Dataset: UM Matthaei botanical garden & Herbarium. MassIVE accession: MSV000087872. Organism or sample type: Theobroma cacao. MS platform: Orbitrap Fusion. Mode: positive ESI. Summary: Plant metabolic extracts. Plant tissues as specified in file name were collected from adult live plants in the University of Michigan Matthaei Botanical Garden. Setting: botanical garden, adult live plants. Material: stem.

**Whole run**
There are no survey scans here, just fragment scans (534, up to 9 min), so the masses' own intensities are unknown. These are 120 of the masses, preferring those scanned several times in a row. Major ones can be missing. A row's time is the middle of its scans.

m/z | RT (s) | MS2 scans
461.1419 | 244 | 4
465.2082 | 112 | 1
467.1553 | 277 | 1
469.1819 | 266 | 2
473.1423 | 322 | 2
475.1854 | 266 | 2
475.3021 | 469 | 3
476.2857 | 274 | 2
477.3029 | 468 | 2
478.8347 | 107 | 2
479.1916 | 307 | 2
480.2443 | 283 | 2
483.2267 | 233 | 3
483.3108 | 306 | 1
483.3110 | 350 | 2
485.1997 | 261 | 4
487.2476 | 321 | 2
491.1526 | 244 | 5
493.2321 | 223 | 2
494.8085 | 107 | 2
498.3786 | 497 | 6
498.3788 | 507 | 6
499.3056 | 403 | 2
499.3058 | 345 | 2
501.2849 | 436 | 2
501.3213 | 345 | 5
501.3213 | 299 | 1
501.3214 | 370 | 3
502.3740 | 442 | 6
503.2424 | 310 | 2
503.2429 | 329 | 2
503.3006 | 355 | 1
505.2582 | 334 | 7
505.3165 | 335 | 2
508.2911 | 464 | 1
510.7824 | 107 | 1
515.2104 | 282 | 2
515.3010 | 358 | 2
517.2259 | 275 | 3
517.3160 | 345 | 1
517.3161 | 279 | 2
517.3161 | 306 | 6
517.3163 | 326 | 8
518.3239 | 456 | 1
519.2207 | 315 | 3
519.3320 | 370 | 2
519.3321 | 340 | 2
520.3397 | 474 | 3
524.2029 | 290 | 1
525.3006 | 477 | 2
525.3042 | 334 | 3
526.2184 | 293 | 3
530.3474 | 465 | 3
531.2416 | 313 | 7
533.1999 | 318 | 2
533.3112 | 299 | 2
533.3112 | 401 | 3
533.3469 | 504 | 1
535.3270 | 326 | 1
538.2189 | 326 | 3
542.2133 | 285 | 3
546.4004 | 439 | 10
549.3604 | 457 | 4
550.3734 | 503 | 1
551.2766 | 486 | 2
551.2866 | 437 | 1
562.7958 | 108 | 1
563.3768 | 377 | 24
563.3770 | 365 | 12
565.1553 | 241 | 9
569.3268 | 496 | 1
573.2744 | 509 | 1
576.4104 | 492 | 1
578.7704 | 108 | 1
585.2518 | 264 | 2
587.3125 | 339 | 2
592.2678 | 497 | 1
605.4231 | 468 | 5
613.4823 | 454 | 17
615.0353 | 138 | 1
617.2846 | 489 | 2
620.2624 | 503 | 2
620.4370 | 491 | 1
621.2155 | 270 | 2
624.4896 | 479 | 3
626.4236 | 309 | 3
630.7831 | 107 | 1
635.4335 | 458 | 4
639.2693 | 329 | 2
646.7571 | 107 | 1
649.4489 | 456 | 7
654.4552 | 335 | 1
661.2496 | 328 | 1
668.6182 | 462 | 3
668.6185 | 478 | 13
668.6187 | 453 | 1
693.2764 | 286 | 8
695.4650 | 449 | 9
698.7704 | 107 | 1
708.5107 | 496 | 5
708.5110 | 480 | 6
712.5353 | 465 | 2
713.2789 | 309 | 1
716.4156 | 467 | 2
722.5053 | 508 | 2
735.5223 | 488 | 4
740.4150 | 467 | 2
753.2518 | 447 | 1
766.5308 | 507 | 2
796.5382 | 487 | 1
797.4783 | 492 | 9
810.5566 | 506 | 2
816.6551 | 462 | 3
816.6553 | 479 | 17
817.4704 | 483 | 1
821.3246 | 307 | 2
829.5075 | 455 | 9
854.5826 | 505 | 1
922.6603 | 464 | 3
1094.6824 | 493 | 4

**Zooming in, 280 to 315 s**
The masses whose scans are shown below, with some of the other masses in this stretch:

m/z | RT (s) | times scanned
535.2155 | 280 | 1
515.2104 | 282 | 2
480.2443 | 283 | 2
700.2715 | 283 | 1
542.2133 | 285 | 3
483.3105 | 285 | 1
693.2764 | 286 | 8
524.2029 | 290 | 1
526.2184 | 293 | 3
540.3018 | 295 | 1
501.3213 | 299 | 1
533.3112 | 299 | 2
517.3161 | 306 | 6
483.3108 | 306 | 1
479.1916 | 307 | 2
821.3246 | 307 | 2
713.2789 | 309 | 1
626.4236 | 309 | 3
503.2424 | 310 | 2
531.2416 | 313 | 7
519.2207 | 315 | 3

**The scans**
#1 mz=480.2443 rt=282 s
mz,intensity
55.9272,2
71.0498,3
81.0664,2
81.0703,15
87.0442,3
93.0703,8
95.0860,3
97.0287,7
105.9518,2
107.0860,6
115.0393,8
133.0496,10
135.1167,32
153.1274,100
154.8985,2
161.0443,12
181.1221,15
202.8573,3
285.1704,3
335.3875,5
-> C21H38NO11+; most likely C21H34O11 as [M+NH4]+. No structure assigned.
Peak formulas, by exact mass:
- 81.0703: C6H9+
- 93.0703: C7H9+
- 97.0287: C5H5O2+
- 107.0860: C8H11+
- 115.0393: C5H7O3+
- 133.0496: C5H9O4+
- 135.1167: C10H15+
- 153.1274: C10H17O+
- 161.0443: C6H9O5+
- 181.1221: C11H17O2+

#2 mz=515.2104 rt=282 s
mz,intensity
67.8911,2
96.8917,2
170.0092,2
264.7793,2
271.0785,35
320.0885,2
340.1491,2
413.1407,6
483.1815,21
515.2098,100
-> Ion formula probably C22H36NaO12+.
Peak formulas, by exact mass:
- 271.0785: C10H16NaO7+
- 413.1407: C17H26NaO10+
- 515.2098: C22H36NaO12+ precursor

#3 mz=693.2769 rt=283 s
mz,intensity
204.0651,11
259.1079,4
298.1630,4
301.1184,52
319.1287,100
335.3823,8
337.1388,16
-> Ion formula probably C35H41N4O11+. Likely class: Tetrapyrroles and derivatives.
Peak formulas, by exact mass:
- 204.0651: C11H10NO3+
- 301.1184: C16H17N2O4+
- 319.1287: C16H19N2O5+
- 337.1388: C16H21N2O6+

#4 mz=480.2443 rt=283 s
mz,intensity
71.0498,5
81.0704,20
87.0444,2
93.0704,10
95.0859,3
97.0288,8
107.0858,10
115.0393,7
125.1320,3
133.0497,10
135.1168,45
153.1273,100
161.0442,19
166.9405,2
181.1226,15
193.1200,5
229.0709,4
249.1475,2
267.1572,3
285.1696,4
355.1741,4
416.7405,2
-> C21H38NO11+; most likely C21H34O11 as [M+NH4]+. No structure assigned.
Peak formulas, by exact mass:
- 71.0498: C4H7O+
- 81.0704: C6H9+
- 93.0704: C7H9+
- 97.0288: C5H5O2+
- 107.0858: C8H11+
- 115.0393: C5H7O3+
- 133.0497: C5H9O4+
- 135.1168: C10H15+
- 153.1273: C10H17O+
- 161.0442: C6H9O5+
- 181.1226: C11H17O2+
- 229.0709: C10H13O6+
- 355.1741: C18H27O7+

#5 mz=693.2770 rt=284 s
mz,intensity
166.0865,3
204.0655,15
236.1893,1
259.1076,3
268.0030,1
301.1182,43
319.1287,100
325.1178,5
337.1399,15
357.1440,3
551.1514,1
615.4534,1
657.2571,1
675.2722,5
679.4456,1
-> C35H41N4O11+; most likely C35H40N4O11 as [M+H]+. No structure assigned. Likely class: Tetrapyrroles and derivatives.
Possible structures for C35H40N4O11 [M+H]+ (probability):
- COC(=O)C1C(=O)c2c([nH]c(Cc3[nH]c(C=O)c(C)c3CCO)c2C)C1c1[nH]c(C=C2NC(=O)C(C(O)CO)=C2CO)c(C)c1CCC(=O)O (in silico): 0.11
- not listed: 0.89
Peak formulas, by exact mass:
- 204.0655: C11H10NO3+
- 301.1182: C16H17N2O4+
- 319.1287: C16H19N2O5+
- 325.1178: C18H17N2O4+
- 337.1399: C16H21N2O6+

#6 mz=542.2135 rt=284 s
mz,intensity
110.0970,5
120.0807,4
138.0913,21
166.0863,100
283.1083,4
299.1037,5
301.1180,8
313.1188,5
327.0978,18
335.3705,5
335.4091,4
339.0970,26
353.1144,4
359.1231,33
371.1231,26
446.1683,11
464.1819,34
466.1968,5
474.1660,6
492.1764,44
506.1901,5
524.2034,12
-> C27H32N3O9+; most likely C27H31N3O9 as [M+H]+. No structure assigned.
Peak formulas, by exact mass:
- 110.0970: C7H12N+
- 120.0807: C8H10N+
- 138.0913: C8H12NO+
- 166.0863: C9H12NO2+
- 283.1083: C16H15N2O3+
- 299.1037: C16H15N2O4+
- 301.1180: C16H17N2O4+
- 313.1188: C17H17N2O4+
- 327.0978: C17H15N2O5+
- 339.0970: C18H15N2O5+
- 353.1144: C19H17N2O5+
- 359.1231: C18H19N2O6+
- 371.1231: C19H19N2O6+
- 446.1683: C22H26N2O8+•
- 464.1819: C25H26N3O6+
- 466.1968: C25H28N3O6+
- 474.1660: C26H24N3O6+
- 492.1764: C26H26N3O7+
- 506.1901: C27H28N3O7+
- 524.2034: C27H30N3O8+

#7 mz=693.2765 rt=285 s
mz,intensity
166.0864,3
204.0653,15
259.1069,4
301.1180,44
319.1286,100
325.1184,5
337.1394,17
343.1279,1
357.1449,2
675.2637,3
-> C35H41N4O11+; most likely C35H40N4O11 as [M+H]+. No structure assigned.
Possible structures for C35H40N4O11 [M+H]+ (probability):
- COC(=O)C1C(=O)c2c([nH]c(Cc3[nH]c(C=O)c(C)c3CCO)c2C)C1c1[nH]c(C=C2NC(=O)C(C(O)CO)=C2CO)c(C)c1CCC(=O)O (in silico): 0.11
- not listed: 0.89
Peak formulas, by exact mass:
- 204.0653: C11H10NO3+
- 259.1069: C14H15N2O3+
- 301.1180: C16H17N2O4+
- 319.1286: C16H19N2O5+
- 325.1184: C18H17N2O4+
- 337.1394: C16H21N2O6+

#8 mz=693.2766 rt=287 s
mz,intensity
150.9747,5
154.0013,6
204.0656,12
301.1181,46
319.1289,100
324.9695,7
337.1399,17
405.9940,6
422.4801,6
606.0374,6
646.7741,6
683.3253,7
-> C35H41N4O11+; most likely C35H40N4O11 as [M+H]+. No structure assigned. Likely class: Tetrapyrroles and derivatives.
Possible structures for C35H40N4O11 [M+H]+ (probability):
- COC(=O)C1C(=O)c2c([nH]c(Cc3[nH]c(C=O)c(C)c3CCO)c2C)C1c1[nH]c(C=C2NC(=O)C(C(O)CO)=C2CO)c(C)c1CCC(=O)O (in silico): 0.11
- not listed: 0.89
Peak formulas, by exact mass:
- 204.0656: C11H10NO3+
- 301.1181: C16H17N2O4+
- 319.1289: C16H19N2O5+
- 337.1399: C16H21N2O6+

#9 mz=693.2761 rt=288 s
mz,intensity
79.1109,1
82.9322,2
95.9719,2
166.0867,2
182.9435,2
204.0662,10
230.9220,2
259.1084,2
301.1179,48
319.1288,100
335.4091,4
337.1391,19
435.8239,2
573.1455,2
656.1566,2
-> Ion formula probably C35H41N4O11+. Likely class: Tetrapyrroles and derivatives.
Peak formulas, by exact mass:
- 204.0662: C11H10NO3+
- 301.1179: C16H17N2O4+
- 319.1288: C16H19N2O5+
- 337.1391: C16H21N2O6+

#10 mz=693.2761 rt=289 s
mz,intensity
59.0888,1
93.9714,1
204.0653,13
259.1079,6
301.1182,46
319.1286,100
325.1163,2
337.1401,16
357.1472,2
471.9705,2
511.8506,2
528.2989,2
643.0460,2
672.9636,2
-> Ion formula probably C35H41N4O11+. Likely class: Tetrapyrroles and derivatives.
Peak formulas, by exact mass:
- 204.0653: C11H10NO3+
- 259.1079: C14H15N2O3+
- 301.1182: C16H17N2O4+
- 319.1286: C16H19N2O5+
- 337.1401: C16H21N2O6+

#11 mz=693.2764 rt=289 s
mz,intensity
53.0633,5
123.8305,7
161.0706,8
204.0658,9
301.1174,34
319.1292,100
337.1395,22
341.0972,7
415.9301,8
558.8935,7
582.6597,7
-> C35H41N4O11+; most likely C35H40N4O11 as [M+H]+. No structure assigned.
Possible structures for C35H40N4O11 [M+H]+ (probability):
- COC(=O)C1C(=O)c2c([nH]c(Cc3[nH]c(C=O)c(C)c3CCO)c2C)C1c1[nH]c(C=C2NC(=O)C(C(O)CO)=C2CO)c(C)c1CCC(=O)O (in silico): 0.11
- not listed: 0.89
Peak formulas, by exact mass:
- 161.0706: C9H9N2O+
- 204.0658: C11H10NO3+
- 301.1174: C16H17N2O4+
- 319.1292: C16H19N2O5+
- 337.1395: C16H21N2O6+

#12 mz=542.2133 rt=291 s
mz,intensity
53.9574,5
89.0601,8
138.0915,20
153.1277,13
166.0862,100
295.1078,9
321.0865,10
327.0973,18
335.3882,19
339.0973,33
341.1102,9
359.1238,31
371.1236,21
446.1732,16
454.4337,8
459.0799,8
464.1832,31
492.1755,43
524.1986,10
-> C27H32N3O9+; most likely C27H31N3O9 as [M+H]+. No structure assigned.
Peak formulas, by exact mass:
- 89.0601: C4H9O2+
- 138.0915: C8H12NO+
- 153.1277: C10H17O+
- 166.0862: C9H12NO2+
- 295.1078: C17H15N2O3+
- 321.0865: C18H13N2O4+
- 327.0973: C17H15N2O5+
- 339.0973: C18H15N2O5+
- 359.1238: C18H19N2O6+
- 371.1236: C19H19N2O6+
- 446.1732: C25H24N3O5+
- 464.1832: C25H26N3O6+
- 492.1755: C26H26N3O7+

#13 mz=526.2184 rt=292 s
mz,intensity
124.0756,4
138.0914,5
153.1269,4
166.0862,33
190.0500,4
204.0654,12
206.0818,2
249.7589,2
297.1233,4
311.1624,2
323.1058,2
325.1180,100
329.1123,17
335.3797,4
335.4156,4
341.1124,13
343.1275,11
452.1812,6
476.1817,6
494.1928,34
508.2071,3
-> C27H32N3O8+; most likely C27H31N3O8 as [M+H]+. No structure assigned. Likely class: Tetrapyrroles and derivatives.
Peak formulas, by exact mass:
- 138.0914: C8H12NO+
- 166.0862: C9H12NO2+
- 204.0654: C11H10NO3+
- 297.1233: C17H17N2O3+
- 325.1180: C18H17N2O4+
- 329.1123: C17H17N2O5+
- 341.1124: C18H17N2O5+
- 343.1275: C18H19N2O5+
- 452.1812: C24H26N3O6+
- 476.1817: C26H26N3O6+
- 494.1928: C26H28N3O7+

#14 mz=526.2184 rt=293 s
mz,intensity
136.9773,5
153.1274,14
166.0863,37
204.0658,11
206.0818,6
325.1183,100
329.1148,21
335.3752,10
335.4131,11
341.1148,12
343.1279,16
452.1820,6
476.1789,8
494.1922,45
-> C27H32N3O8+; most likely C27H31N3O8 as [M+H]+. No structure assigned. Likely class: Tetrapyrroles and derivatives.
Peak formulas, by exact mass:
- 153.1274: C10H17O+
- 166.0863: C9H12NO2+
- 204.0658: C11H10NO3+
- 206.0818: C11H12NO3+
- 325.1183: C18H17N2O4+
- 329.1148: C17H17N2O5+
- 341.1148: C18H17N2O5+
- 343.1279: C18H19N2O5+
- 452.1820: C24H26N3O6+
- 494.1922: C26H28N3O7+

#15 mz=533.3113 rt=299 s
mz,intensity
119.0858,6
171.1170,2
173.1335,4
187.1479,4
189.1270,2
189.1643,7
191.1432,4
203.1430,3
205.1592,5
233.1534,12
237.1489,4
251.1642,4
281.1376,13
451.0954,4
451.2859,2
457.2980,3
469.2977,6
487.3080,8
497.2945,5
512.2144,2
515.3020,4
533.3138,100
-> Composition C30H45O8+; not identified further.
Peak formulas, by exact mass:
- 119.0858: C9H11+
- 171.1170: C13H15+
- 173.1335: C13H17+
- 187.1479: C14H19+
- 189.1270: C13H17O+
- 189.1643: C14H21+
- 191.1432: C13H19O+
- 203.1430: C14H19O+
- 205.1592: C14H21O+
- 233.1534: C15H21O2+
- 237.1489: C14H21O3+
- 251.1642: C15H23O3+
- 281.1376: C15H21O5+
- 451.2859: C29H39O4+
- 469.2977: C29H41O5+
- 487.3080: C29H43O6+
- 515.3020: C30H43O7+
- 533.3138: C30H45O8+ precursor

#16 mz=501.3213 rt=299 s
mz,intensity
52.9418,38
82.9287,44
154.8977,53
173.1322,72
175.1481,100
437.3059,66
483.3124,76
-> Composition C30H45O6+; not identified further.
Peak formulas, by exact mass:
- 173.1322: C13H17+
- 175.1481: C13H19+
- 437.3059: C29H41O3+
- 483.3124: C30H43O5+

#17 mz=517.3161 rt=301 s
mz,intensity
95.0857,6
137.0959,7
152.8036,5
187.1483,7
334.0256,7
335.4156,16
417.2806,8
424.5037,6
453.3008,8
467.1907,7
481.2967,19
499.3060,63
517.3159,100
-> Composition C30H45O7+; not identified further.
Peak formulas, by exact mass:
- 95.0857: C7H11+
- 137.0959: C9H13O+
- 187.1483: C14H19+
- 417.2806: C29H37O2+
- 453.3008: C29H41O4+
- 481.2967: C30H41O5+
- 499.3060: C30H43O6+
- 517.3159: C30H45O7+ precursor

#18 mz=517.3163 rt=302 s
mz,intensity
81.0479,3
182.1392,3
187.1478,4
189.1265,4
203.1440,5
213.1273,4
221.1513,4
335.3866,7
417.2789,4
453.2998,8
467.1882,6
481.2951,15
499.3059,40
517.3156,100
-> C30H45O7+; most likely C30H44O7 as [M+H]+. No structure assigned.
Peak formulas, by exact mass:
- 187.1478: C14H19+
- 203.1440: C14H19O+
- 213.1273: C15H17O+
- 417.2789: C29H37O2+
- 453.2998: C29H41O4+
- 481.2951: C30H41O5+
- 499.3059: C30H43O6+
- 517.3156: C30H45O7+ precursor

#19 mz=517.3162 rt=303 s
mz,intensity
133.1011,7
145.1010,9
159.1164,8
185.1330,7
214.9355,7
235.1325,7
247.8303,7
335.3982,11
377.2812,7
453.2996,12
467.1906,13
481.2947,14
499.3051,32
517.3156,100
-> Composition C30H45O7+; not identified further.
Peak formulas, by exact mass:
- 133.1011: C10H13+
- 145.1010: C11H13+
- 159.1164: C12H15+
- 185.1330: C14H17+
- 235.1325: C14H19O3+
- 453.2996: C29H41O4+
- 481.2947: C30H41O5+
- 499.3051: C30H43O6+
- 517.3156: C30H45O7+ precursor

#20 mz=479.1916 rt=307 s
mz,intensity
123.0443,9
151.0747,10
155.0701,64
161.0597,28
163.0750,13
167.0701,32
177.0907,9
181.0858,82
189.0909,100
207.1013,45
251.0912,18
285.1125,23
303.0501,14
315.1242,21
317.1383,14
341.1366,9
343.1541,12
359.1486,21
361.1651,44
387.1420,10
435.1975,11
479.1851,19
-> C24H31O10+; most likely C24H30O10 as [M+H]+. No structure assigned.
Peak formulas, by exact mass:
- 123.0443: C7H7O2+
- 151.0747: C9H11O2+
- 155.0701: C8H11O3+
- 161.0597: C10H9O2+
- 163.0750: C10H11O2+
- 167.0701: C9H11O3+
- 177.0907: C11H13O2+
- 181.0858: C10H13O3+
- 189.0909: C12H13O2+
- 207.1013: C12H15O3+
- 251.0912: C13H15O5+
- 285.1125: C17H17O4+
- 303.0501: C15H11O7+
- 315.1242: C18H19O5+
- 317.1383: C18H21O5+
- 343.1541: C20H23O5+
- 359.1486: C20H23O6+
- 361.1651: C20H25O6+

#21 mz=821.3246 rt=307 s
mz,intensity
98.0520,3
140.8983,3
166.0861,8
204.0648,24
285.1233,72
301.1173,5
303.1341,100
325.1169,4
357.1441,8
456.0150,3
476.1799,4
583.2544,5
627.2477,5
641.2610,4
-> C41H49N4O14+; most likely C41H48N4O14 as [M+H]+. No structure assigned. Likely class: Tetrapyrroles and derivatives.
Possible structures (probability):
- COC(=O)C1C(=O)c2c([nH]c(Cc3[nH]c(C=O)c(C)c3CCOC3OC(CO)C(O)C(O)C3O)c2C)C1c1[nH]c(C=C2NC(=O)C(C3CO3)=C2C)c(C)c1CCC(=O)O as [M+H]+ (in silico): 0.10
- Ep-PxB-2, COC(=O)C1C(=O)c2c([nH]c(Cc3[nH]c(C=O)c(C)c3CCOC3OC(CO)C(O)C(O)C3O)c2C)C1c1[nH]c(C=C2NC(=O)C(C(O)CO)=C2C)c(C)c1CCC(=O)O as [M+H-H2O]+: 0.04
- COC(=O)C1C(=O)c2c([nH]c(Cc3[nH]c(C=O)c(C)c3CCOC3OC(CO)C=C(O)C3O)c2C)C1c1[nH]c(C=C2NC(=O)C(C(O)CO)=C2C)c(C)c1CCC(=O)O as [M+H]+ (in silico): 0.03
- not listed: 0.83
Peak formulas, by exact mass:
- 166.0861: C9H12NO2+
- 204.0648: C11H10NO3+
- 285.1233: C16H17N2O3+
- 301.1173: C16H17N2O4+
- 303.1341: C16H19N2O4+
- 357.1441: C19H21N2O5+

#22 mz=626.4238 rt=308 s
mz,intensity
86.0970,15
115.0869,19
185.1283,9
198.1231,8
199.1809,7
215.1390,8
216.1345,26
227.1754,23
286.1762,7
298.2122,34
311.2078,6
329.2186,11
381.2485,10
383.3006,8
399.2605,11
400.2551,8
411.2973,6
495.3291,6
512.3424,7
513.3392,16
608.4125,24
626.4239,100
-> C30H56N7O7+; most likely C30H55N7O7 as [M+H]+. No structure assigned. Likely class: Carboxylic acids and derivatives.
Peak formulas, by exact mass:
- 86.0970: C5H12N+
- 115.0869: C5H11N2O+
- 185.1283: C9H17N2O2+
- 198.1231: C9H16N3O2+
- 199.1809: C11H23N2O+
- 215.1390: C10H19N2O3+
- 216.1345: C9H18N3O3+
- 227.1754: C12H23N2O2+
- 286.1762: C13H24N3O4+
- 298.2122: C15H28N3O3+
- 329.2186: C15H29N4O4+
- 399.2605: C19H35N4O5+
- 400.2551: C18H34N5O5+
- 411.2973: C21H39N4O4+
- 495.3291: C24H43N6O5+
- 512.3424: C25H46N5O6+
- 513.3392: C24H45N6O6+
- 608.4125: C30H54N7O6+
- 626.4239: C30H56N7O7+ precursor

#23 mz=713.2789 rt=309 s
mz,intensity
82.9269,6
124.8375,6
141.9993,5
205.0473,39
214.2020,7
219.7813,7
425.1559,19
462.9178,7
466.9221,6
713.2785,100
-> Ion formula probably C35H46NaO14+.
Possible structures for C35H46O14 [M+Na]+ (probability):
- Zaragozic acid A, C=C(CCC12OC(C(=O)O)C(O)(C(=O)O)C(C(=O)O)(O1)C(OC(=O)C=CC(C)CC(C)CC)C2O)C(OC(C)=O)C(C)Cc1ccccc1: 0.11
- not listed: 0.89
Peak formulas, by exact mass:
- 205.0473: C9H10NaO4+
- 425.1559: C22H26NaO7+
- 713.2785: C35H46NaO14+ precursor

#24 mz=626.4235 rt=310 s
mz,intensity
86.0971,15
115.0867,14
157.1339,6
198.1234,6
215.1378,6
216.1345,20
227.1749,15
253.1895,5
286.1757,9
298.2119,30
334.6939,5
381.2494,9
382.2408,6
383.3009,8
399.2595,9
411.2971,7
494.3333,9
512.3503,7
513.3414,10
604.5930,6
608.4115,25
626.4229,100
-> C30H56N7O7+; most likely C30H55N7O7 as [M+H]+. No structure assigned. Likely class: Carboxylic acids and derivatives.
Peak formulas, by exact mass:
- 86.0971: C5H12N+
- 115.0867: C5H11N2O+
- 157.1339: C8H17N2O+
- 198.1234: C9H16N3O2+
- 216.1345: C9H18N3O3+
- 227.1749: C12H23N2O2+
- 253.1895: C12H23N5O+•
- 286.1757: C13H24N3O4+
- 298.2119: C15H28N3O3+
- 381.2494: C19H33N4O4+
- 382.2408: C13H32N7O6+
- 383.3009: C20H39N4O3+
- 399.2595: C19H35N4O5+
- 411.2971: C21H39N4O4+
- 494.3333: C25H44N5O5+
- 608.4115: C30H54N7O6+
- 626.4229: C30H56N7O7+ precursor

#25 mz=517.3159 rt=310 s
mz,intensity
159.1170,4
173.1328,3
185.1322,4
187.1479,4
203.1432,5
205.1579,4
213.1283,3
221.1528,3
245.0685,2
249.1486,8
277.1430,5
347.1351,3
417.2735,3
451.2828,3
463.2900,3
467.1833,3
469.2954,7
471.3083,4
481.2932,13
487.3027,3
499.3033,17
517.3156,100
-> Composition C30H45O7+; not identified further. Likely class: Steroids and steroid derivatives.
Peak formulas, by exact mass:
- 159.1170: C12H15+
- 173.1328: C13H17+
- 185.1322: C14H17+
- 187.1479: C14H19+
- 203.1432: C14H19O+
- 205.1579: C14H21O+
- 213.1283: C15H17O+
- 221.1528: C14H21O2+
- 249.1486: C15H21O3+
- 277.1430: C16H21O4+
- 451.2828: C29H39O4+
- 469.2954: C29H41O5+
- 481.2932: C30H41O5+
- 499.3033: C30H43O6+
- 517.3156: C30H45O7+ precursor

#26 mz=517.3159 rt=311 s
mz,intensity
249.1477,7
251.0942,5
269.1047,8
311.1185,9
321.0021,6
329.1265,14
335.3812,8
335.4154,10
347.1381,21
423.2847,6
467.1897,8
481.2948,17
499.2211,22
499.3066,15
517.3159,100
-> Ion formula probably C30H45O7+.

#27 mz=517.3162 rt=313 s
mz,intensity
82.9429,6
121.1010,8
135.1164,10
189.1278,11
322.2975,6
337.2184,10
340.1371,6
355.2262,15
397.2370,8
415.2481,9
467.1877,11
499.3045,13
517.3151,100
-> C30H45O7+; most likely C30H44O7 as [M+H]+. No structure assigned. Likely class: Steroids and steroid derivatives.
Peak formulas, by exact mass:
- 121.1010: C9H13+
- 135.1164: C10H15+
- 189.1278: C13H17O+
- 355.2262: C23H31O3+
- 397.2370: C25H33O4+
- 415.2481: C25H35O5+
- 499.3045: C30H43O6+
- 517.3151: C30H45O7+ precursor

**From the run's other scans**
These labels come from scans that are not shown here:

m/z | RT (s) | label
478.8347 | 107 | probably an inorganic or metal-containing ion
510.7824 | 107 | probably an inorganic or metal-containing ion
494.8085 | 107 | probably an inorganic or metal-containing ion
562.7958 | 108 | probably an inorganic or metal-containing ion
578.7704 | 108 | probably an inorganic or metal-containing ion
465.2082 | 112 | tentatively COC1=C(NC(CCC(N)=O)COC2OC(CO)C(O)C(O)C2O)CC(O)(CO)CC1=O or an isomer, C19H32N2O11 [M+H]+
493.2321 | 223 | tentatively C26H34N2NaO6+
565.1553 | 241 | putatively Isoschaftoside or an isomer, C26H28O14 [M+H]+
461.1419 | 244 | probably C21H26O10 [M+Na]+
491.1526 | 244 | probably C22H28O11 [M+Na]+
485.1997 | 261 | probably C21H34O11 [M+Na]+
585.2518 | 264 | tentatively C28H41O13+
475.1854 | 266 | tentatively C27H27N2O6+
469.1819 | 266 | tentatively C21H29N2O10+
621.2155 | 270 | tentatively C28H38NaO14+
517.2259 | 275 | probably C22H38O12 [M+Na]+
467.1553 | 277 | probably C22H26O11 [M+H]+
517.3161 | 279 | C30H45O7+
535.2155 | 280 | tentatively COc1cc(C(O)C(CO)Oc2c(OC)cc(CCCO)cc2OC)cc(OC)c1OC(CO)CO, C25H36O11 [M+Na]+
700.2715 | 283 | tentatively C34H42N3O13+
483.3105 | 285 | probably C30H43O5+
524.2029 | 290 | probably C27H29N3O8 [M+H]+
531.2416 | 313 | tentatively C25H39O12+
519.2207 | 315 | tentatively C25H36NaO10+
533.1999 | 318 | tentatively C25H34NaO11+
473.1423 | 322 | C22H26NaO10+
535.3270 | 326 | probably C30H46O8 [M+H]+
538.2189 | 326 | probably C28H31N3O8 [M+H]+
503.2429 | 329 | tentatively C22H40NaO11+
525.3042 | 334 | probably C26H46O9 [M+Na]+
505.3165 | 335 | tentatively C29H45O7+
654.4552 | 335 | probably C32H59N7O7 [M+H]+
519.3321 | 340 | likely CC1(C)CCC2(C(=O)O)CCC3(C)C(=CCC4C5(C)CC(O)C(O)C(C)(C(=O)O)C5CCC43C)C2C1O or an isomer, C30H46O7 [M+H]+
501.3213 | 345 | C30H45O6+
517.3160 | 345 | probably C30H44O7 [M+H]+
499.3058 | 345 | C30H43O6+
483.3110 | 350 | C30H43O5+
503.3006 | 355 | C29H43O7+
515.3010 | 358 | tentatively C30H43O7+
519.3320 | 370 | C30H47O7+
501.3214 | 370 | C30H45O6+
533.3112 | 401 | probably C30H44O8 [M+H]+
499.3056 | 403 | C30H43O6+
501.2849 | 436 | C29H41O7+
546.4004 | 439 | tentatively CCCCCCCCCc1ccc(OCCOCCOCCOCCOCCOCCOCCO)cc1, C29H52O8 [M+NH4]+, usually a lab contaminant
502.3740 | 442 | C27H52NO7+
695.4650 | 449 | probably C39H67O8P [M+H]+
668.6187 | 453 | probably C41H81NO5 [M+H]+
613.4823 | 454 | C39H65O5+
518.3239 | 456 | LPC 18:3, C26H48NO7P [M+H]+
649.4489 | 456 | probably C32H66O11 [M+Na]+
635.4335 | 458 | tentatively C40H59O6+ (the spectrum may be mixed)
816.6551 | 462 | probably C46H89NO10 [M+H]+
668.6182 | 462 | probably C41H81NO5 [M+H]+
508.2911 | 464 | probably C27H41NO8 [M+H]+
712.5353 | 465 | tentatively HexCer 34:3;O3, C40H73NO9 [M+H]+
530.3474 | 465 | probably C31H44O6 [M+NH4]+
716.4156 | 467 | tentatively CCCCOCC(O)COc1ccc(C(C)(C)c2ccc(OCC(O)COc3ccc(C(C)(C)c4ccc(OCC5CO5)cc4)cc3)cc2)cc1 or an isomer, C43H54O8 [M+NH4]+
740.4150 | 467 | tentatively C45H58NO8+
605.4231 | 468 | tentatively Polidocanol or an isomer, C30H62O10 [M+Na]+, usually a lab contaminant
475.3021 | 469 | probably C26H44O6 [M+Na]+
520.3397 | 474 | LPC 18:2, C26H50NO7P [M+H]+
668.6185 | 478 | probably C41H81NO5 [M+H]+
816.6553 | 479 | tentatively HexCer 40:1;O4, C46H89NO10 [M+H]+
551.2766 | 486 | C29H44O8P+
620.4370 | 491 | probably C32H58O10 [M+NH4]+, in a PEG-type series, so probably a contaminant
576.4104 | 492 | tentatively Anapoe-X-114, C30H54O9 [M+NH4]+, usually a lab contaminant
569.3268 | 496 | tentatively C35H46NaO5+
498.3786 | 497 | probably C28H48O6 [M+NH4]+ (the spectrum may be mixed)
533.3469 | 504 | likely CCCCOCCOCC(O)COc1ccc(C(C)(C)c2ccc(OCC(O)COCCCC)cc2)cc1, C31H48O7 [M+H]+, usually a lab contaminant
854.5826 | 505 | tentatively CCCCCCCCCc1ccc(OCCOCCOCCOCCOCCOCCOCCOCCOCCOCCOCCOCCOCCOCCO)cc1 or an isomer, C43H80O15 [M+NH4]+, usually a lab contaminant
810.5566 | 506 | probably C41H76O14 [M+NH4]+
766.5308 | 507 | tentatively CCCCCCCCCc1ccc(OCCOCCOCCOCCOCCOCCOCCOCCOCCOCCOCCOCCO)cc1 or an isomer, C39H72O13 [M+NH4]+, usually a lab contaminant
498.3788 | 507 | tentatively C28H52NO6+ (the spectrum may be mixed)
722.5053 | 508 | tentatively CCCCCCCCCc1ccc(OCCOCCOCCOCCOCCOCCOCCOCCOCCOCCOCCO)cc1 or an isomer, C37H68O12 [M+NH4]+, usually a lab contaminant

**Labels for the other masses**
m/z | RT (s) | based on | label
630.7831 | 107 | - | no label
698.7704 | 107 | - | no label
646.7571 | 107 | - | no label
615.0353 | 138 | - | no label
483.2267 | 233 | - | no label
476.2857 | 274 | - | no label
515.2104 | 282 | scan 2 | tentatively C22H36NaO12+
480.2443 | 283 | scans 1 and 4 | probably C21H34O11 [M+NH4]+
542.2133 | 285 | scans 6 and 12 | probably C27H31N3O9 [M+H]+
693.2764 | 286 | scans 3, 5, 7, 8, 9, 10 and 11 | probably C35H40N4O11 [M+H]+
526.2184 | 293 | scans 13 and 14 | probably C27H31N3O8 [M+H]+
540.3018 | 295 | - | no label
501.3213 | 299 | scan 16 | C30H45O6+
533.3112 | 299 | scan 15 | C30H45O8+
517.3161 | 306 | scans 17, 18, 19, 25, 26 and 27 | probably C30H44O7 [M+H]+
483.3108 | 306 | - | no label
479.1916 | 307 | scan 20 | probably C24H30O10 [M+H]+
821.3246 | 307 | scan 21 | probably C41H48N4O14 [M+H]+
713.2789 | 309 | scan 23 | tentatively C35H46NaO14+
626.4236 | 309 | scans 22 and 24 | probably C30H55N7O7 [M+H]+
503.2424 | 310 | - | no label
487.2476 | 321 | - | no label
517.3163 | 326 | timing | probably [M+H-H2O]+ of the molecule that gives 535.3270 (C30H46O8)
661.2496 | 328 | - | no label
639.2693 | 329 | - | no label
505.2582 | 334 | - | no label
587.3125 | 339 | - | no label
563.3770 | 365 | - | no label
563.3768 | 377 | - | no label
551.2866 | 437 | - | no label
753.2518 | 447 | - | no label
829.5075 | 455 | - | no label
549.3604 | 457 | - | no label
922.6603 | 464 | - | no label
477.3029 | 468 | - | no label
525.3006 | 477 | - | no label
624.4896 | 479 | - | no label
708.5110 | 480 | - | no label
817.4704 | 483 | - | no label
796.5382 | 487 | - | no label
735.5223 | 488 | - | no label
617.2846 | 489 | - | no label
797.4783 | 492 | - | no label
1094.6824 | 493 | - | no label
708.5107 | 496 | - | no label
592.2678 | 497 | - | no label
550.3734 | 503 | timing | probably [M+NH4]+ of the molecule that gives 533.3469 (C31H48O7), usually a lab contaminant
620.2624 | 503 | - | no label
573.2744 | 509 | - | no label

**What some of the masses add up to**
- At 326 s, 2 masses probably come from one molecule, C30H46O8: 535.3270 [M+H]+ and 517.3163 [M+H-H2O]+.
- At 504 s, 2 masses probably come from one molecule, likely CCCCOCCOCC(O)COc1ccc(C(C)(C)c2ccc(OCC(O)COCCCC)cc2)cc1 (C31H48O7), usually a lab contaminant: 533.3469 [M+H]+ and 550.3734 [M+NH4]+.